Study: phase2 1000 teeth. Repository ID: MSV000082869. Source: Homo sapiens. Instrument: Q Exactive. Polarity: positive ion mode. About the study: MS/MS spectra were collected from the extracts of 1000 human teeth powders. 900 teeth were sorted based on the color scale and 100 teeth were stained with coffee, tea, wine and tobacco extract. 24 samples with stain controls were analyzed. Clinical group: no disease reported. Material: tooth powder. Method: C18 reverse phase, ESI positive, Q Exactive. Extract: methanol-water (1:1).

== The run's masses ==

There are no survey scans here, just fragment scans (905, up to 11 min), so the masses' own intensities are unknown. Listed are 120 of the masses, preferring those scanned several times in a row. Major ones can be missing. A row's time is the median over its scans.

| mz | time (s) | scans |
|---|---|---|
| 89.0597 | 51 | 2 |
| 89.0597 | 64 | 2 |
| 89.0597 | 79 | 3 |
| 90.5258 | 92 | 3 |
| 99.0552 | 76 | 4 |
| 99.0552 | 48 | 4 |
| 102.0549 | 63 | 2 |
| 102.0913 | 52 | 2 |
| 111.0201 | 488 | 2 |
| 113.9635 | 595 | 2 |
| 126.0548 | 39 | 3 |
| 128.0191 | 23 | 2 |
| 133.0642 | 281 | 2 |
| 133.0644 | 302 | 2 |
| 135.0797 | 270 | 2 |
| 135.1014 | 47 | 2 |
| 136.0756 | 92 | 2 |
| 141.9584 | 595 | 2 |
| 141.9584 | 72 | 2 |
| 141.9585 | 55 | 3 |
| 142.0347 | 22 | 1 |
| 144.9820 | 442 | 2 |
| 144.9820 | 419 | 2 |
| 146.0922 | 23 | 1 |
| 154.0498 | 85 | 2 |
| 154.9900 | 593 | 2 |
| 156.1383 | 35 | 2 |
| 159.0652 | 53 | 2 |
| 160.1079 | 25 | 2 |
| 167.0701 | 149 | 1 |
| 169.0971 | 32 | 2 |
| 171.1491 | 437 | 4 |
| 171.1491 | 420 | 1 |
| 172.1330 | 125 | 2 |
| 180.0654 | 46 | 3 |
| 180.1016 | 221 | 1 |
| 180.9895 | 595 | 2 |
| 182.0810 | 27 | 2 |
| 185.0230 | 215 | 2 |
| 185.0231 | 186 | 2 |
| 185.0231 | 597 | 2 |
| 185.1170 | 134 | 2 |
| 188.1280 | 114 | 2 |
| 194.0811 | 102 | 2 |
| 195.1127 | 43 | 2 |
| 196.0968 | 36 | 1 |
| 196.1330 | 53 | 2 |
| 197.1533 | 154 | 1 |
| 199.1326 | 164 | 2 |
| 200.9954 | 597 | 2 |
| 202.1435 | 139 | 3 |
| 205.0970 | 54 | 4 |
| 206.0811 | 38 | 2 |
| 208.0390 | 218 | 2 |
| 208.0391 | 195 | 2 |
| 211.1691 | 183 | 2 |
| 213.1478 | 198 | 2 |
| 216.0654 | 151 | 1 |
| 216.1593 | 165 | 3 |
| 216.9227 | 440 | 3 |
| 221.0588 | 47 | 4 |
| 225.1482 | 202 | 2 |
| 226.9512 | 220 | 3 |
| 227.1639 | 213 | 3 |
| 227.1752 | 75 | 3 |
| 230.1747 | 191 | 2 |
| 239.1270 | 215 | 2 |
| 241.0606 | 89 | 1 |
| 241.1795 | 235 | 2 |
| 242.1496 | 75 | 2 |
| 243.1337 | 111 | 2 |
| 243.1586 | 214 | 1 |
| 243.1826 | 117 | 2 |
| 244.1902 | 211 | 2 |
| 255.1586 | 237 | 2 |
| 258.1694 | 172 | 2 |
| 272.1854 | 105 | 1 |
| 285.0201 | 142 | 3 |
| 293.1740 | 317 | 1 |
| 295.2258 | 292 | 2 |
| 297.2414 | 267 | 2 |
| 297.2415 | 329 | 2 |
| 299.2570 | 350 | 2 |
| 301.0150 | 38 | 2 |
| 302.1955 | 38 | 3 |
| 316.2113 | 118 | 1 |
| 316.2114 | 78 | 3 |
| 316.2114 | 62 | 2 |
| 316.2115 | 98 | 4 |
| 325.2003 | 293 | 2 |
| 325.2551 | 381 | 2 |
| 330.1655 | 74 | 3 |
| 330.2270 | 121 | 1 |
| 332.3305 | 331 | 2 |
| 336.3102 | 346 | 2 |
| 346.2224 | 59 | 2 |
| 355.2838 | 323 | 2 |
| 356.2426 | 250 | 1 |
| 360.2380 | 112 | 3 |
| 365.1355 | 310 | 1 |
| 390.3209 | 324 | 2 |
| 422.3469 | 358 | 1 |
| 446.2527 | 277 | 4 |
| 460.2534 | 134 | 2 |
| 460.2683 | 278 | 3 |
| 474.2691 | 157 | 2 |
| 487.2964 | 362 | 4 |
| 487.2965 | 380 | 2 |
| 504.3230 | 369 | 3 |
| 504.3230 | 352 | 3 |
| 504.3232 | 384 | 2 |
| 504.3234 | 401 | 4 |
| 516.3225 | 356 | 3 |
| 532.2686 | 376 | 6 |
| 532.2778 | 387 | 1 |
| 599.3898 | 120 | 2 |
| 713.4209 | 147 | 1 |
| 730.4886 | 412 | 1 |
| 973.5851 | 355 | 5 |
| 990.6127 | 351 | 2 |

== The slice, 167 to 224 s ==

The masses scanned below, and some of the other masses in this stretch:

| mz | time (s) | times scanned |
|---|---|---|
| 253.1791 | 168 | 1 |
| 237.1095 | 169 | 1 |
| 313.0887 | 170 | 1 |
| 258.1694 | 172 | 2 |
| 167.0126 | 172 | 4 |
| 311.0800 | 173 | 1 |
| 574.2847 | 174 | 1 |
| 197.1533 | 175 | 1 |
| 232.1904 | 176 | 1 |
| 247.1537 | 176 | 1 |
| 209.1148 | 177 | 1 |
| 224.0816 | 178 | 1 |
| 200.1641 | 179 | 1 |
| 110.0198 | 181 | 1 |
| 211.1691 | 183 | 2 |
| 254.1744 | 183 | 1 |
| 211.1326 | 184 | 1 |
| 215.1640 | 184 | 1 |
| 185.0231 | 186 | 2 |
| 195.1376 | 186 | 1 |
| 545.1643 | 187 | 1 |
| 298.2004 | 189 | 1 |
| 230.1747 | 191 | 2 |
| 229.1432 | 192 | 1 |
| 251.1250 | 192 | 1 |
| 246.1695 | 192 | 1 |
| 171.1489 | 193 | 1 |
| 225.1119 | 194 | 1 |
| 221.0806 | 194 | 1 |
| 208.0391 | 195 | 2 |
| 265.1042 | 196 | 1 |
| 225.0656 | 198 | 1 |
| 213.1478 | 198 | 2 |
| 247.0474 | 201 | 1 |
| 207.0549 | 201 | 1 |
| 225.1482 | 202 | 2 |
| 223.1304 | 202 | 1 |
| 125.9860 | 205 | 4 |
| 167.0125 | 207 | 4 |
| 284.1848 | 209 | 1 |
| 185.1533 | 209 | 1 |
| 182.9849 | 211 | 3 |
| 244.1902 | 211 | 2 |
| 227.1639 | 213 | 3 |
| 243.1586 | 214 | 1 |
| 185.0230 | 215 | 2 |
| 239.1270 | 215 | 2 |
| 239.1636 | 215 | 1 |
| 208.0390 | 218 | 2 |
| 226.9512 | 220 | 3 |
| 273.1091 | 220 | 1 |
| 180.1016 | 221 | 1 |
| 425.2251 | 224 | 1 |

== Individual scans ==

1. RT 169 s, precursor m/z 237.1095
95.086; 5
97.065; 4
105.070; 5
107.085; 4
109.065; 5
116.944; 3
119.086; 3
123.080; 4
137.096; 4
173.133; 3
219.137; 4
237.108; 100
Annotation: A weak lead: FA 11:2;O2, C11H18O4, [M+Na]+. Another ion of the same compound would help confirm this.
Assigned peaks:
  237.108 C11H18NaO4+ precursor
  137.096 C9H13O+
  123.080 C8H11O+
  119.086 C9H11+
  109.065 C7H9O+
  107.085 C8H11+
  105.070 C8H9+
  97.065 C6H9O+
  95.086 C7H11+

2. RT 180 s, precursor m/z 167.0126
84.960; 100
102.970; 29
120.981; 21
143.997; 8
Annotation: Reads as inorganic or metal-containing ion.

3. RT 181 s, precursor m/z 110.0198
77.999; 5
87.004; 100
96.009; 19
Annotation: Reads as inorganic or metal-containing ion.

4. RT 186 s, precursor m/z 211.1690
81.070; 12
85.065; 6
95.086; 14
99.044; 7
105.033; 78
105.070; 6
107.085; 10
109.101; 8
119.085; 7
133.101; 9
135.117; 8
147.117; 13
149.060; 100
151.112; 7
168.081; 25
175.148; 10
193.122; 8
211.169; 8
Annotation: Ion formula C13H23O2+; adduct and structure open. Much of the strong signal is not assigned to this ion.

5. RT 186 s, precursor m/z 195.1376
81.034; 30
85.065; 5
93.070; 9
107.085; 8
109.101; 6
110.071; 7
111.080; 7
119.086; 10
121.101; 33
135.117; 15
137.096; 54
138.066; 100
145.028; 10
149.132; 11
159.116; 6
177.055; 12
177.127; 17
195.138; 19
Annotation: Ion C12H19O2+, likely [M+H]+ of C12H18O2; structure open.
Assigned peaks:
  195.138 C12H19O2+ precursor
  177.127 C12H17O+ (H2O lost)
  159.116 C12H15+ (2 H2O lost)
  149.132 C11H17+ (CH2O2 lost)
  137.096 C9H13O+ (C3H6O lost)
  135.117 C10H15+ (C2H4O2 lost)
  121.101 C9H13+ (C3H6O2 lost)
  119.086 C9H11+ (C3H8O2 lost)
  111.080 C7H11O+ (C5H8O lost)
  109.101 C8H13+ (C4H6O2 lost)
  107.085 C8H11+ (C4H8O2 lost)
  93.070 C7H9+
  85.065 C5H9O+
  81.034 C5H5O+

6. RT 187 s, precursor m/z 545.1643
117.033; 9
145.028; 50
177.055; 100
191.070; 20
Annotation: Ion C27H29O12+, likely [M+H]+ of C27H28O12; structure open.
Assigned peaks:
  191.070 C11H11O3+
  177.055 C10H9O3+
  145.028 C9H5O2+
  117.033 C8H5O+
Candidates for C27H28O12 [M+H]+, with the chance of each:
  COc1ccc(C=CC(=O)OC2CC(O)(C(=O)O)CC(O)C2OC(=O)C=Cc2ccc(O)c(OC)c2)cc1O, p=0.22
  4,5-Diferuloylquinic acid, COc1cc(C=CC(=O)OC2CC(O)(C(=O)O)CC(O)C2OC(=O)C=Cc2ccc(O)c(OC)c2)ccc1O, p=0.06
  3,5-Diferuloylquinic acid, COc1cc(C=CC(=O)OC2CC(O)(C(=O)O)CC(OC(=O)C=Cc3ccc(O)c(OC)c3)C2O)ccc1O, p=0.03
  something else, p=0.69

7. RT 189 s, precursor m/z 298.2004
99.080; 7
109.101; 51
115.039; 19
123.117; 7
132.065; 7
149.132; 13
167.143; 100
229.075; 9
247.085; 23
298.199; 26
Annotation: Ion formula probably C16H28NO4+.
Assigned peaks:
  298.199 C16H28NO4+ precursor
  167.143 C11H19O+
  149.132 C11H17+
  132.065 C5H10NO3+
  123.117 C9H15+
  115.039 C5H7O3+
  109.101 C8H13+
  99.080 C6H11O+

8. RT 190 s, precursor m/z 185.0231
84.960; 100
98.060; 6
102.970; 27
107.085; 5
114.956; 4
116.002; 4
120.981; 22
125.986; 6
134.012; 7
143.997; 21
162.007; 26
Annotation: Probably not a sample metabolite as such: calcium adduct ion, CaC5H9N2O3+.

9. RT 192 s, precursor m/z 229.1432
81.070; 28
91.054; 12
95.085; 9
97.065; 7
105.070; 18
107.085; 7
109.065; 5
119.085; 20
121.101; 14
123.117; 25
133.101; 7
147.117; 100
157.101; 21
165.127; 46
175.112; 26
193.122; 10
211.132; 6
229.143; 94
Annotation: C12H20O4, [M+H]+: FA 12:2;O2 or an isomer (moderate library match). The places of the oxygens and of any double bond are not determined.
Assigned peaks:
  229.143 C12H21O4+ precursor
  193.122 C12H17O2+ (2 H2O lost)
  175.112 C12H15O+ (3 H2O lost)
  165.127 C11H17O+ (CH2O2 + H2O lost)
  157.101 C12H13+
  147.117 C11H15+
  133.101 C10H13+
  123.117 C9H15+
  121.101 C9H13+
  119.085 C9H11+
  109.065 C7H9O+
  107.085 C8H11+
  105.070 C8H9+
  97.065 C6H9O+
  95.085 C7H11+
  91.054 C7H7+
  81.070 C6H9+

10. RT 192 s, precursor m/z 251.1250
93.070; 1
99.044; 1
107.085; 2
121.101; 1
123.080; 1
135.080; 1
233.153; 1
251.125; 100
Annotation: Elutes with scan 9, and the two masses fit one molecule, C12H20O4, as [M+H]+ there and [M+Na]+ here. The ion is then C12H20NaO4+.
Assigned peaks:
  251.125 C12H20NaO4+ precursor
  135.080 C9H11O+
  123.080 C8H11O+
  121.101 C9H13+
  107.085 C8H11+
  99.044 C5H7O2+
  93.070 C7H9+

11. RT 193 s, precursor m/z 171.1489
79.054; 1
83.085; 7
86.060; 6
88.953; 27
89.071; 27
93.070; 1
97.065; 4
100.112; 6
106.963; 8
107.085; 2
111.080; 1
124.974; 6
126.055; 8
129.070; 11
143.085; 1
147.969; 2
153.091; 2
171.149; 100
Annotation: Ion C9H19N2O+, likely [M+H]+ of C9H18N2O; structure open.

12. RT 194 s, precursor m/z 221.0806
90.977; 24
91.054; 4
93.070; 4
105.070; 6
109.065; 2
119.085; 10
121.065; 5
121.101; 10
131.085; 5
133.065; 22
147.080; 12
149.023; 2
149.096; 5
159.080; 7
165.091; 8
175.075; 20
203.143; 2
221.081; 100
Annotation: Ion C12H13O4+, likely [M+H]+ of C12H12O4; structure open.
Assigned peaks:
  221.081 C12H13O4+ precursor
  175.075 C11H11O2+ (CH2O2 lost)
  165.091 C10H13O2+ (C2O2 lost)
  159.080 C11H11O+ (CH2O3 lost)
  149.096 C10H13O+ (C2O3 lost)
  149.023 C8H5O3+ (C4H8O lost)
  147.080 C10H11O+ (C2H2O3 lost)
  133.065 C9H9O+ (C3H4O3 lost)
  131.085 C10H11+ (C2H2O4 lost)
  121.101 C9H13+ (C3O4 lost)
  121.065 C8H9O+
  119.085 C9H11+
  109.065 C7H9O+
  105.070 C8H9+
  93.070 C7H9+
  91.054 C7H7+

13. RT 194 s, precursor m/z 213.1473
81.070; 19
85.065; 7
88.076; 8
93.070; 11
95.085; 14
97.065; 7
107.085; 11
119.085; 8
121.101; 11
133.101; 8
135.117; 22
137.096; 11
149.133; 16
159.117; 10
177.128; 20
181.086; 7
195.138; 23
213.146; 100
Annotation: Neutral losses: H2O to 195.138, 3 H2O to 159.117, CH2O2 + H2O to 149.133. Small ions: 149.133 C11H17+, 137.096 C9H13O+, 135.117 C10H15+, 121.101 C9H13+, 107.085 C8H11+, 97.065 C6H9O+, 95.085 C7H11+, 93.070 C7H9+, 85.065 C5H9O+, 81.070 C6H9+.

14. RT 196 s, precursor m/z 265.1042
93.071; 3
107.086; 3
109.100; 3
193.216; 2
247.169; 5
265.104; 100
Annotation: Ion C12H18NaO5+, likely [M+Na]+ of C12H18O5; structure open. This scan alone may not settle the call.
Assigned peaks:
  265.104 C12H18NaO5+ precursor
  109.100 C8H13+
  107.086 C8H11+
  93.071 C7H9+

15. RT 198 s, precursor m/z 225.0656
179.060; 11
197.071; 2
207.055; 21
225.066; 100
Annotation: [M+H]+ of C13H8N2O2, probably phenazine-1-carboxylic acid, O=C(O)c1cccc2nc3ccccc3nc12. Likely class: Diazanaphthalenes.
Assigned peaks:
  225.066 C13H9N2O2+ precursor
  207.055 C13H7N2O+ (H2O lost)
  197.071 C12H9N2O+ (CO lost)
  179.060 C12H7N2+ (CH2O2 lost)
Candidates for C13H8N2O2 [M+H]+, with the chance of each:
  phenazine-1-carboxylic acid, O=C(O)c1cccc2nc3ccccc3nc12, p=0.90
  something else, p=0.10

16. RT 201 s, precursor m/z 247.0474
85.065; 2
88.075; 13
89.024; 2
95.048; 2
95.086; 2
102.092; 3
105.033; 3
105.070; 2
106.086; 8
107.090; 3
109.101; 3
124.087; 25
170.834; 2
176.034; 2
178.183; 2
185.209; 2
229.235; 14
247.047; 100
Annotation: Elutes with scan 15, and together they fit one molecule, C13H8N2O2, as [M+H]+ there and [M+Na]+ here. The ion is then C13H8N2NaO2+.

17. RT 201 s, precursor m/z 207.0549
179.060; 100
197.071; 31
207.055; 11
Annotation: Elutes with scan 15, and together they fit one molecule, C13H8N2O2, as [M+H]+ there and [M+H-H2O]+ here. [M+H-H2O]+ of C13H8N2O2, probably phenazine-1-carboxylic acid, O=C(O)c1cccc2nc3ccccc3nc12.
Assigned peaks:
  207.055 C13H7N2O+ precursor
  179.060 C12H7N2+ (CO lost)
Candidates for C13H8N2O2 [M+H-H2O]+, with the chance of each:
  phenazine-1-carboxylic acid, O=C(O)c1cccc2nc3ccccc3nc12, p=0.88
  something else, p=0.12

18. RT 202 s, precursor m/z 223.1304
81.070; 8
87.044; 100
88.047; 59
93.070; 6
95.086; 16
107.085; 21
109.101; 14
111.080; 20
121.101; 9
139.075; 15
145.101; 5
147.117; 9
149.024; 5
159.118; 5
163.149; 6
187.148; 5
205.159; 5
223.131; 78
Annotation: Ion C11H20NaO3+, likely [M+Na]+ of C11H20O3; structure open. Another ion of the same compound would help confirm this.
Assigned peaks:
  223.131 C11H20NaO3+ precursor
  147.117 C11H15+
  145.101 C11H13+
  139.075 C8H11O2+
  121.101 C9H13+
  111.080 C7H11O+
  109.101 C8H13+
  107.085 C8H11+
  95.086 C7H11+
  93.070 C7H9+
  87.044 C4H7O2+
  81.070 C6H9+

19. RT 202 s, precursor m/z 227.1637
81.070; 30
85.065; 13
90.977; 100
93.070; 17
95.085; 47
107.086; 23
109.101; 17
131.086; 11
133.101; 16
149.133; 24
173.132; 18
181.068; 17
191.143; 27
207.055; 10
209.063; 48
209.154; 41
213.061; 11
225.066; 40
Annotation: Ion C13H23O3+, likely [M+H]+ of C13H22O3; structure open.
Assigned peaks:
  209.154 C13H21O2+ (H2O lost)
  191.143 C13H19O+ (2 H2O lost)
  173.132 C13H17+ (3 H2O lost)
  149.133 C11H17+ (C2H6O3 lost)
  133.101 C10H13+
  131.086 C10H11+
  109.101 C8H13+
  107.086 C8H11+
  95.085 C7H11+
  93.070 C7H9+
  85.065 C5H9O+
  81.070 C6H9+

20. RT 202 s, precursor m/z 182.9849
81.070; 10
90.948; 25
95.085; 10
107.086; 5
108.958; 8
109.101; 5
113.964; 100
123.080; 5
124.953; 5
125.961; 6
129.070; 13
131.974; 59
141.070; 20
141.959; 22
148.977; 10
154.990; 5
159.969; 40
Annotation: Reads as inorganic or metal-containing ion.

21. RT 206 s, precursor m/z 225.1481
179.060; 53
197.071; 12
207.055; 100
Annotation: Ion formula C13H21O3+; adduct and structure open. This scan alone may not settle the call.

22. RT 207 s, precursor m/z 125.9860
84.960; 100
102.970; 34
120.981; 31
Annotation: Probably not a sample metabolite as such: calcium adduct ion, CaC3H4NO2+.

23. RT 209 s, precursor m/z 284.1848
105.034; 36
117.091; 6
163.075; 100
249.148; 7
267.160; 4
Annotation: Ion formula probably C15H26NO4+. Much of the strong signal is not assigned to this ion.

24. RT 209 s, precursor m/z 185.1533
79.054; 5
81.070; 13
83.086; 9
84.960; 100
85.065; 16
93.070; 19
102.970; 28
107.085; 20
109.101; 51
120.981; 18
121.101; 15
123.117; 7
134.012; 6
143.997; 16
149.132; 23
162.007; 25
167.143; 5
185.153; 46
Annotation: Ion C11H21O2+, likely [M+H]+ of C11H20O2; structure open.

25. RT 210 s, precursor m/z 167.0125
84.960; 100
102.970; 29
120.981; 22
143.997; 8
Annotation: Reads as inorganic or metal-containing ion.

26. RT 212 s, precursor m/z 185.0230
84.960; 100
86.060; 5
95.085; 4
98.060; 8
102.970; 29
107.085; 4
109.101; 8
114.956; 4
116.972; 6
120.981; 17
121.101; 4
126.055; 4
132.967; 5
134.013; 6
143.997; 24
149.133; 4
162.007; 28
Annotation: Probably not a sample metabolite as such: calcium adduct ion, CaC5H9N2O3+.

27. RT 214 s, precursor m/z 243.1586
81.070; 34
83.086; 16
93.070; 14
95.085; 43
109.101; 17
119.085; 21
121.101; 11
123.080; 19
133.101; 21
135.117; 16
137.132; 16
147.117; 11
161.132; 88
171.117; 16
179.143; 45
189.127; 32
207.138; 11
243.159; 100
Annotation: A weak lead: FA 13:2;O2, C13H22O4, [M+H]+.
Assigned peaks:
  243.159 C13H23O4+ precursor
  207.138 C13H19O2+ (2 H2O lost)
  189.127 C13H17O+ (3 H2O lost)
  179.143 C12H19O+ (CH2O2 + H2O lost)
  171.117 C13H15+
  161.132 C12H17+
  147.117 C11H15+
  137.132 C10H17+
  135.117 C10H15+
  133.101 C10H13+
  123.080 C8H11O+
  121.101 C9H13+
  119.085 C9H11+
  109.101 C8H13+
  95.085 C7H11+
  93.070 C7H9+
  83.086 C6H11+
  81.070 C6H9+

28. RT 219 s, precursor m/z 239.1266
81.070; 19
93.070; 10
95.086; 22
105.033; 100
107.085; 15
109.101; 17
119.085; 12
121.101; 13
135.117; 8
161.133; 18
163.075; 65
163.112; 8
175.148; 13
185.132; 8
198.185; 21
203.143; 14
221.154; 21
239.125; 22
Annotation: Ion formula probably C13H19O4+. This scan alone may not settle the call.
Assigned peaks:
  239.125 C13H19O4+ precursor
  163.112 C11H15O+ (C2H4O3 lost)
  163.075 C10H11O2+ (C3H8O2 lost)
  161.133 C12H17+ (CH2O4 lost)
  135.117 C10H15+
  121.101 C9H13+
  119.085 C9H11+
  109.101 C8H13+
  107.085 C8H11+
  105.033 C7H5O+
  95.086 C7H11+
  93.070 C7H9+
  81.070 C6H9+

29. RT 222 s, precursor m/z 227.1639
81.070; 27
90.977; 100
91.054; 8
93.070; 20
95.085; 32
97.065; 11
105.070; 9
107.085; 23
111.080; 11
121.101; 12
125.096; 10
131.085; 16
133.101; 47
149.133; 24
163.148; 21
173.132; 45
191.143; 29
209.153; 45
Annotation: Ion C13H23O3+, likely [M+H]+ of C13H22O3; structure open.
Assigned peaks:
  209.153 C13H21O2+ (H2O lost)
  191.143 C13H19O+ (2 H2O lost)
  173.132 C13H17+ (3 H2O lost)
  163.148 C12H19+ (CH2O2 + H2O lost)
  149.133 C11H17+ (C2H6O3 lost)
  133.101 C10H13+
  131.085 C10H11+
  125.096 C8H13O+
  121.101 C9H13+
  111.080 C7H11O+
  107.085 C8H11+
  105.070 C8H9+
  97.065 C6H9O+
  95.085 C7H11+
  93.070 C7H9+
  91.054 C7H7+
  81.070 C6H9+
Candidates for C13H22O3 [M+H]+, with the chance of each:
  tridecane-2,7,12-trione, CC(=O)CCCCC(=O)CCCCC(C)=O, p=0.21
  something else, p=0.79

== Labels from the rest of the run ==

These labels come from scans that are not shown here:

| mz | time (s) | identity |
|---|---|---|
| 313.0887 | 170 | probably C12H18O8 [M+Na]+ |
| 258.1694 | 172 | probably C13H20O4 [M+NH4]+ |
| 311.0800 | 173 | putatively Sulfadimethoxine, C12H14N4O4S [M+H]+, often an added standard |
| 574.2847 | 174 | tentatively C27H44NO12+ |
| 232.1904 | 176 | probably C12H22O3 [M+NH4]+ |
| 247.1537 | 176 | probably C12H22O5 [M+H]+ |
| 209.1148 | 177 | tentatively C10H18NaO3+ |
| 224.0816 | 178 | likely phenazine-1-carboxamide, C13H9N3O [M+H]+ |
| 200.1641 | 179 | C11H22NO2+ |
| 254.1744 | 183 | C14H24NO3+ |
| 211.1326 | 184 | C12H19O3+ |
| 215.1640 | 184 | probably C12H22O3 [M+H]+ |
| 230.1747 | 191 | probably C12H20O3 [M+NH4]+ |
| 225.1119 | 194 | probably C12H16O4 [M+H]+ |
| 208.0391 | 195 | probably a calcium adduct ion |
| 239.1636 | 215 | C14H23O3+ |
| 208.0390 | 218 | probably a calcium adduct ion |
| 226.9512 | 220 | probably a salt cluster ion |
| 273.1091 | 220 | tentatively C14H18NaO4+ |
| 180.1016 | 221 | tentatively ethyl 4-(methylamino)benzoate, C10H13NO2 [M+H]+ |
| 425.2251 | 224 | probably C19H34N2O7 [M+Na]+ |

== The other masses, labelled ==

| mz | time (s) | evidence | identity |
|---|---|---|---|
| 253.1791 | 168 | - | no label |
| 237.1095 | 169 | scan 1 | tentatively FA 11:2;O2, C11H18O4 [M+Na]+ |
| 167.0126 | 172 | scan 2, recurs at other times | probably an inorganic or metal-containing ion (perhaps background, or a peak's tail) |
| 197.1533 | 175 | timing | probably [M+H-H2O]+ of the molecule that gives 232.1904 (C12H22O3) |
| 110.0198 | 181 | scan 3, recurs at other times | probably an inorganic or metal-containing ion (perhaps background, or a peak's tail) |
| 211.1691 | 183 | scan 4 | probably C13H23O2+ (the spectrum may be mixed) |
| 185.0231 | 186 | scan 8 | probably a calcium adduct ion |
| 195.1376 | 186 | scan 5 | probably C12H18O2 [M+H]+ |
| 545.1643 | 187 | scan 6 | probably C27H28O12 [M+H]+ |
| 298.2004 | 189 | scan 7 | tentatively C16H28NO4+ |
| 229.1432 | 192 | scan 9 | tentatively FA 12:2;O2 or an isomer, C12H20O4 [M+H]+ |
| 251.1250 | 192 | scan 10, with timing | probably [M+Na]+ of the molecule that gives 229.1432 (tentatively FA 12:2;O2 or an isomer) |
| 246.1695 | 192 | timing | probably [M+NH4]+ of the molecule that gives 229.1432 (tentatively FA 12:2;O2 or an isomer) |
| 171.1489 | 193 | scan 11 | probably C9H18N2O [M+H]+ |
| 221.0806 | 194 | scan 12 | probably C12H12O4 [M+H]+ |
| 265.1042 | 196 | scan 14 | probably C12H18O5 [M+Na]+ |
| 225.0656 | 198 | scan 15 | likely phenazine-1-carboxylic acid, C13H8N2O2 [M+H]+ |
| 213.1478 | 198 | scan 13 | no label |
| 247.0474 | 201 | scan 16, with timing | probably [M+Na]+ of the molecule that gives 225.0656 (likely phenazine-1-carboxylic acid) |
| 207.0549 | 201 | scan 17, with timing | probably [M+H-H2O]+ of the molecule that gives 225.0656 (likely phenazine-1-carboxylic acid) |
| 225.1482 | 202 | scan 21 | probably C13H21O3+ |
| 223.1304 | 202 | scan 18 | probably C11H20O3 [M+Na]+ |
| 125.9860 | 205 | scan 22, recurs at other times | probably a calcium adduct ion (perhaps background, or a peak's tail) |
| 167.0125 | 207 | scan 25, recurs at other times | probably an inorganic or metal-containing ion (perhaps background, or a peak's tail) |
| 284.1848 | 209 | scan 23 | tentatively C15H26NO4+ (the spectrum may be mixed) |
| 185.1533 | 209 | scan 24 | probably C11H20O2 [M+H]+ |
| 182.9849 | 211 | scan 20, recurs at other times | probably an inorganic or metal-containing ion (perhaps background, or a peak's tail) |
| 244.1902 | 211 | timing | probably [M+NH4]+ of the molecule that gives 227.1639 (C13H22O3) |
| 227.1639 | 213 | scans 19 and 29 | probably C13H22O3 [M+H]+ |
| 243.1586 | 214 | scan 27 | tentatively FA 13:2;O2, C13H22O4 [M+H]+ |
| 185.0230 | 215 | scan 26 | probably a calcium adduct ion |
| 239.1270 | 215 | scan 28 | tentatively C13H19O4+ |

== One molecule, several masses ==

- At 176 s, 2 masses probably come from one molecule, C12H22O3: 232.1904 [M+NH4]+ and 197.1533 [M+H-H2O]+.
- At 192 s, 3 masses probably come from one molecule, tentatively FA 12:2;O2 or an isomer (C12H20O4): 229.1432 [M+H]+, 251.1250 [M+Na]+ and 246.1695 [M+NH4]+.
- At 198 s, 3 masses probably come from one molecule, likely phenazine-1-carboxylic acid (C13H8N2O2): 225.0656 [M+H]+, 247.0474 [M+Na]+ and 207.0549 [M+H-H2O]+.
- At 213 s, 2 masses probably come from one molecule, C13H22O3: 227.1639 [M+H]+ and 244.1902 [M+NH4]+.